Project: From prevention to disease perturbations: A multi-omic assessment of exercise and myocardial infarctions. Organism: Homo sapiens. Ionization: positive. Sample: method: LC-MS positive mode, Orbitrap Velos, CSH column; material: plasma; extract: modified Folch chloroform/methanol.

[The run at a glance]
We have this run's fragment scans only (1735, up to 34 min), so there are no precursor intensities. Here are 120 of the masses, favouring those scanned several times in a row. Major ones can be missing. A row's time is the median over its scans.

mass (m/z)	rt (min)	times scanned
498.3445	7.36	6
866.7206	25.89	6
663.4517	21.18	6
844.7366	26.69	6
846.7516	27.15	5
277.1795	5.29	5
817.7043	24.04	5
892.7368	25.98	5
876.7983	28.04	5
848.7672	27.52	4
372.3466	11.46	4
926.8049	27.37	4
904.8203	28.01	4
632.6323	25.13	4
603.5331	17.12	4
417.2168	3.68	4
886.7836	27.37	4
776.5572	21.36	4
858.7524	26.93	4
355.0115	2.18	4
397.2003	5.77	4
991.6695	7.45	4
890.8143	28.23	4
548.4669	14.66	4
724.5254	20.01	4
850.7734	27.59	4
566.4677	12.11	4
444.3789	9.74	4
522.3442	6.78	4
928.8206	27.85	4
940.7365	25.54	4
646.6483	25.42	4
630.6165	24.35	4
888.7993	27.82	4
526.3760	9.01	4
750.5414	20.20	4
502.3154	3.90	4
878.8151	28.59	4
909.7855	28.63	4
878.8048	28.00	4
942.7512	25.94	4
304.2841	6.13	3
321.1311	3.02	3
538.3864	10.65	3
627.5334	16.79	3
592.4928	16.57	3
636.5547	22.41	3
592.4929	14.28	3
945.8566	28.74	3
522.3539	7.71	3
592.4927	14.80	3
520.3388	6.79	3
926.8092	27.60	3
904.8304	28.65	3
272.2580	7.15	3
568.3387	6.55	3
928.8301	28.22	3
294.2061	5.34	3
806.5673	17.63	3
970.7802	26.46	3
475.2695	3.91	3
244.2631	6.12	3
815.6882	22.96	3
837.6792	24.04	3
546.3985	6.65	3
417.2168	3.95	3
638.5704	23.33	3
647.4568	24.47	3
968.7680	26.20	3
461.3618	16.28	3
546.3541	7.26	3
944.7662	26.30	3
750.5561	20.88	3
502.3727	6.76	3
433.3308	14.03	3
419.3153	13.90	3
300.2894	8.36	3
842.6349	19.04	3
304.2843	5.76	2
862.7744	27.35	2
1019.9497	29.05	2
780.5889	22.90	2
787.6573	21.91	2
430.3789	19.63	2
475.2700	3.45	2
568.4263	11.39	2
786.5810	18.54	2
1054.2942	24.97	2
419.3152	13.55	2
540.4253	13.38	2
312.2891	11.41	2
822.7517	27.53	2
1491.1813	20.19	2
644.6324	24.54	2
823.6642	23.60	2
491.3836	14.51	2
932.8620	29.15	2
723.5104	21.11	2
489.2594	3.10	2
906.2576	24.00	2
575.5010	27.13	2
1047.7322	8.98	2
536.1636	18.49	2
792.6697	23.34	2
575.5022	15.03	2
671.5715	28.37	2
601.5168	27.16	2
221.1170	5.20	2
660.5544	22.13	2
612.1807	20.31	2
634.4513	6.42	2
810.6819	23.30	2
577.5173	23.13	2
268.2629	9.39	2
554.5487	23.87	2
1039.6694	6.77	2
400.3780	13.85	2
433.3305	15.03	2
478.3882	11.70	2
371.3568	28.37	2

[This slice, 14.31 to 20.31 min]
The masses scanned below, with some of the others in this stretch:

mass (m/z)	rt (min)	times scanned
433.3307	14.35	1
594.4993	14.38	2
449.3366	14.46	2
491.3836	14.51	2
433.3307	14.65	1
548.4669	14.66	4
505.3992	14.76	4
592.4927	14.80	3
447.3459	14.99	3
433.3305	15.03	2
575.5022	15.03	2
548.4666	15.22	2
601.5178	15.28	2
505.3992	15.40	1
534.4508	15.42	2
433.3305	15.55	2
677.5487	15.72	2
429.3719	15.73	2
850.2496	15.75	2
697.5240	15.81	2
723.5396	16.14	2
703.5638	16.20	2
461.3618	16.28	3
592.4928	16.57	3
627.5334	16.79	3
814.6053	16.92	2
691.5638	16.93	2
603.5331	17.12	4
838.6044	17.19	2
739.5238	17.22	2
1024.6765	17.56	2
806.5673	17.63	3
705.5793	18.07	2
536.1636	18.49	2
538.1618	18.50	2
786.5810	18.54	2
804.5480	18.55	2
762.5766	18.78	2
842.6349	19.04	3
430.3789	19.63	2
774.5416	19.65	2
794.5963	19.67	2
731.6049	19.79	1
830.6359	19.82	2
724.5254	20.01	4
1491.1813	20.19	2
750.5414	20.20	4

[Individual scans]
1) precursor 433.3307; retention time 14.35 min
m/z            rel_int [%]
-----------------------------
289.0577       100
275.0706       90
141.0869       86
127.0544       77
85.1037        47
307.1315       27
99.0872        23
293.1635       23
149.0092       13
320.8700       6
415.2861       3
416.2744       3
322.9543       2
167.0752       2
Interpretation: Best ion formula, uncertain: C27H45O4+. A better scan would help confirm this. Some main peaks are unassigned, so the spectrum may be mixed.

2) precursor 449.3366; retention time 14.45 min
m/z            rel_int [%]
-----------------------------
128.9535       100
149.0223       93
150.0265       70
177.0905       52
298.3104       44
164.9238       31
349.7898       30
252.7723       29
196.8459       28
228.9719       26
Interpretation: Best ion formula, uncertain: C26H45N2O4+. A better scan would help confirm this.

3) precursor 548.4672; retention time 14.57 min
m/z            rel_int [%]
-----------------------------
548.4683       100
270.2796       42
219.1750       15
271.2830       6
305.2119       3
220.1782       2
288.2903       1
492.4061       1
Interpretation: Tentative formulas, best first: C34H62NO4+ 0.65. Assuming C34H62NO4+: assigned ions: 305.2119 C19H29O3+, 270.2796 C17H36NO+, 219.1750 C15H23O+.

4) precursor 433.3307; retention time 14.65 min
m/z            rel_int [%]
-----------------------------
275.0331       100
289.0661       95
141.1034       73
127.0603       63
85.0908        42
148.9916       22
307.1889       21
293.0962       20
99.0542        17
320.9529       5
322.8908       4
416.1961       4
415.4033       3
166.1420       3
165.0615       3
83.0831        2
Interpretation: Best ion formula, uncertain: C27H45O4+. A better scan would help confirm this. Some main peaks are unassigned, so the spectrum may be mixed.

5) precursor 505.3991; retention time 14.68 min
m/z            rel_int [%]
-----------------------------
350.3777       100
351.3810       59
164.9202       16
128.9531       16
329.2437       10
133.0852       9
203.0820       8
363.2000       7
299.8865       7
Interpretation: Best ion formula, uncertain: C30H53N2O4+. A better scan would help confirm this. Estimated probability 0.72.
Chance of each structure for C30H52N2O4 [M+H]+:
  N-epsilon-Lithocholyllysine, CC(CCC(=O)NCCCCC(N)C(=O)O)C1CCC2C3CCC4CC(O)CCC4(C)C3CCC12C: 10%
  something else: 90%
Assigned peaks:
  203.0820: C11H11N2O2+
  329.2437: C17H33N2O4+
  350.3777: C24H48N+

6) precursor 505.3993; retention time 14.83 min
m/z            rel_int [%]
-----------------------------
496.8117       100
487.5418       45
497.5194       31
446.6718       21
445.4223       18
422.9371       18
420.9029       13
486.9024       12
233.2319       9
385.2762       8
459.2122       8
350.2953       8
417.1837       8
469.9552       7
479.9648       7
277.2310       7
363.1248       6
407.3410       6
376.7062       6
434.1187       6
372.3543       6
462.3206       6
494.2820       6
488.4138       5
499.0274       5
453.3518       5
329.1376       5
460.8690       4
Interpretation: Best ion formula, uncertain: C30H53N2O4+. A better scan would help confirm this. Some main peaks are unassigned, so the spectrum may be mixed.

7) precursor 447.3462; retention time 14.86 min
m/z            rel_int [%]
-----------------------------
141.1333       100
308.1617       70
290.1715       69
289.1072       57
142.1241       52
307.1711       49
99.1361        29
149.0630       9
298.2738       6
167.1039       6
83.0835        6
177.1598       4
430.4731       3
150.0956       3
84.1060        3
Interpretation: Best ion formula, uncertain: C28H47O4+. A better scan would help confirm this. Some main peaks are unassigned, so the spectrum may be mixed.

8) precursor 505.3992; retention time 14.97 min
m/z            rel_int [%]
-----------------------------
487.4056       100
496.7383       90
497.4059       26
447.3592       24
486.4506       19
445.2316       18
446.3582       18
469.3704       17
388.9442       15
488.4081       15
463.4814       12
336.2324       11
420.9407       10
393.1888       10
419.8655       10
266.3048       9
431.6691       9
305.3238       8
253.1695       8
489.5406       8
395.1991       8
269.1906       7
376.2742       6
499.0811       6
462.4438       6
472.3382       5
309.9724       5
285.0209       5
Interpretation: Best ion formula, uncertain: C30H53N2O4+. A better scan would help confirm this. Some main peaks are unassigned, so the spectrum may be mixed.

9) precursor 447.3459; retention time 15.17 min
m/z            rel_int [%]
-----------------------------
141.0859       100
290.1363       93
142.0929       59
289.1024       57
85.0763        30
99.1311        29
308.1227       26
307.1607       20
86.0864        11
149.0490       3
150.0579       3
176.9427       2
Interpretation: Best ion formula, uncertain: C28H47O4+. A better scan would help confirm this. Some main peaks are unassigned, so the spectrum may be mixed.

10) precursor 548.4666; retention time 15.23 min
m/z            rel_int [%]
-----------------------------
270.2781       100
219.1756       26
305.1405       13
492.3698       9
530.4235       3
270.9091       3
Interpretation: Tentative formulas, best first: C34H62NO4+ 0.43.

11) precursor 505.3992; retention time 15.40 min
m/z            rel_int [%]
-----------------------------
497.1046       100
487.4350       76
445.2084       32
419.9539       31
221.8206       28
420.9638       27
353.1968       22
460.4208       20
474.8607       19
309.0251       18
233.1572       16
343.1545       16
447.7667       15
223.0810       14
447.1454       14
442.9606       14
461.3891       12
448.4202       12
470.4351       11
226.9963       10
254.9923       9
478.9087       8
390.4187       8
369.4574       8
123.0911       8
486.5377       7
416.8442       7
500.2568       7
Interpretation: Reads as siloxane background ion. A better scan would help confirm this. Estimated probability 0.93.

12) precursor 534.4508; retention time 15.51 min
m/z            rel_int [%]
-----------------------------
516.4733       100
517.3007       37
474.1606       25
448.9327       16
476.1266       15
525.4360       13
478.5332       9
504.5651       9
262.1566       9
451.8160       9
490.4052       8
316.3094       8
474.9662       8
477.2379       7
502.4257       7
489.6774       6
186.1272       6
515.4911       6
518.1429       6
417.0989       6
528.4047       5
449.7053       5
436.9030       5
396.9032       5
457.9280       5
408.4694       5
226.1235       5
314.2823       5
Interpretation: Best ion formula, uncertain: C33H60NO4+. A better scan would help confirm this. Some main peaks are unassigned, so the spectrum may be mixed.

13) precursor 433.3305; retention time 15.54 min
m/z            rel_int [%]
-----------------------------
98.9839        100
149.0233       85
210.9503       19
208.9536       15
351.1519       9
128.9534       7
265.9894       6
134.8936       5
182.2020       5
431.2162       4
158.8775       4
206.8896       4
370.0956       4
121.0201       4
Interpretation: Best ion formula, uncertain: C27H45O4+. Some main peaks are unassigned, so the spectrum may be mixed.

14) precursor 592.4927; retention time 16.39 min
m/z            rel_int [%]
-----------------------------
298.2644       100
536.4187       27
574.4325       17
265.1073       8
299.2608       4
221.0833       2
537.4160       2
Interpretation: Tentative formulas, best first: C36H66NO5+ 0.39.

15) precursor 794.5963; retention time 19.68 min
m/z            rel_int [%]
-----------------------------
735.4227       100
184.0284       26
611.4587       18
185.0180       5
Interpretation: Best ion formula, uncertain: C46H83NO7P+. What was isolated is the M+2 isotope of that ion.

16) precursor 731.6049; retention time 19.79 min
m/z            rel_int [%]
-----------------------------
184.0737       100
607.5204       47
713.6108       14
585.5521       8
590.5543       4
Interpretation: Fragments are those of a sphingomyelin. Mass fits SM 36:1;O2, C41H83N2O6P, as [M+H]+.
Assigned peaks:
  184.0737: C5H15NO4P+
  607.5204: C38H72O3P+

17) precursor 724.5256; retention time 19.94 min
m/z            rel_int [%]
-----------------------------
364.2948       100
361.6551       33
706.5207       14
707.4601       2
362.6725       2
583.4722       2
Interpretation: Best ion formula, uncertain: C41H75NO7P+. A better scan would help confirm this.

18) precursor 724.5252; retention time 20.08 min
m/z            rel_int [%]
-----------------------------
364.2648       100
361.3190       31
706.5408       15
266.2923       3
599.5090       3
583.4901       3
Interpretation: Best ion formula, uncertain: C41H75NO7P+. Estimated probability 0.81.
Assigned peaks:
  364.2648: C25H34NO+

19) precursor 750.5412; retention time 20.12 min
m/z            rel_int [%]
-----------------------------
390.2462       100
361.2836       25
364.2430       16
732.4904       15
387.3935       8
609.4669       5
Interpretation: Best ion formula, uncertain: C43H77NO7P+. Estimated probability 0.86. Class: Glycerophospholipids. A better scan would help confirm this.

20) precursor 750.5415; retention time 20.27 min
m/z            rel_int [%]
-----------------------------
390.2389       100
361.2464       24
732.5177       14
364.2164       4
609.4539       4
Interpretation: Ion formula C43H77NO7P+; adduct and structure open. Estimated probability 0.96. Class: Glycerophospholipids. A better scan would help confirm this.
Assigned peaks:
  390.2389: C19H37NO5P+

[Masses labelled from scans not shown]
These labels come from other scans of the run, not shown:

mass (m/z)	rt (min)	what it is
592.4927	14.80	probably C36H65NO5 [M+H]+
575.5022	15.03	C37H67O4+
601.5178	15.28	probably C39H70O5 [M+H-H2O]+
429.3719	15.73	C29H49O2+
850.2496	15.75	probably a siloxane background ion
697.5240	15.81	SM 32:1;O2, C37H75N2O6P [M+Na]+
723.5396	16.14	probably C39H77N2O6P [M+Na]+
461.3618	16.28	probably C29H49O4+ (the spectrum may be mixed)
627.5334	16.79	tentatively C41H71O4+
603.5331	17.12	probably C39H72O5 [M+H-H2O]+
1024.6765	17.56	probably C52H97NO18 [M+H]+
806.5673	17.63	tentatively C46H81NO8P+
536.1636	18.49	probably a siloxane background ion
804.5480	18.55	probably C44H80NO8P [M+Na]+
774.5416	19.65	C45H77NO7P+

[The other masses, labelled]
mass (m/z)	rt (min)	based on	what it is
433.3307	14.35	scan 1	tentatively C27H45O4+ (the spectrum may be mixed)
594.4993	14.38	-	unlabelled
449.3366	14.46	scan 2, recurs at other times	tentatively C26H45N2O4+ (perhaps background, or a peak's tail)
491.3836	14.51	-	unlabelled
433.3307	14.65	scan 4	tentatively C27H45O4+ (the spectrum may be mixed)
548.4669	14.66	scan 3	unlabelled
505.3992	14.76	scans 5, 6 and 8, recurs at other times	tentatively C30H53N2O4+ (perhaps background, or a peak's tail)
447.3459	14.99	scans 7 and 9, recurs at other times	tentatively C28H47O4+ (the spectrum may be mixed) (perhaps background, or a peak's tail)
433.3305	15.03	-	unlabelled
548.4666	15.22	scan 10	unlabelled
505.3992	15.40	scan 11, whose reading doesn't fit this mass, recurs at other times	unlabelled (perhaps background, or a peak's tail)
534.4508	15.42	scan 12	tentatively C33H60NO4+ (the spectrum may be mixed)
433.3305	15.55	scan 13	tentatively C27H45O4+ (the spectrum may be mixed)
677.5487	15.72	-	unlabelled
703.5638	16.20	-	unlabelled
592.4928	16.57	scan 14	unlabelled
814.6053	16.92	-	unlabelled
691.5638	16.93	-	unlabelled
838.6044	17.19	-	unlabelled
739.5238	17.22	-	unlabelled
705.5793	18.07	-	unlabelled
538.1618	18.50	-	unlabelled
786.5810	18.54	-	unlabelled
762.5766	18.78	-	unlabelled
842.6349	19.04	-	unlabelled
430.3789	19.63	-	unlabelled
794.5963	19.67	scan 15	perhaps an isotope peak of C46H83NO7P+
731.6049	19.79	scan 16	SM 36:1;O2, C41H83N2O6P [M+H]+
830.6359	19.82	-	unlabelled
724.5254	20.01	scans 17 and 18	tentatively C41H75NO7P+
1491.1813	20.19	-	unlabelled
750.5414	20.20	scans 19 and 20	tentatively C43H77NO7P+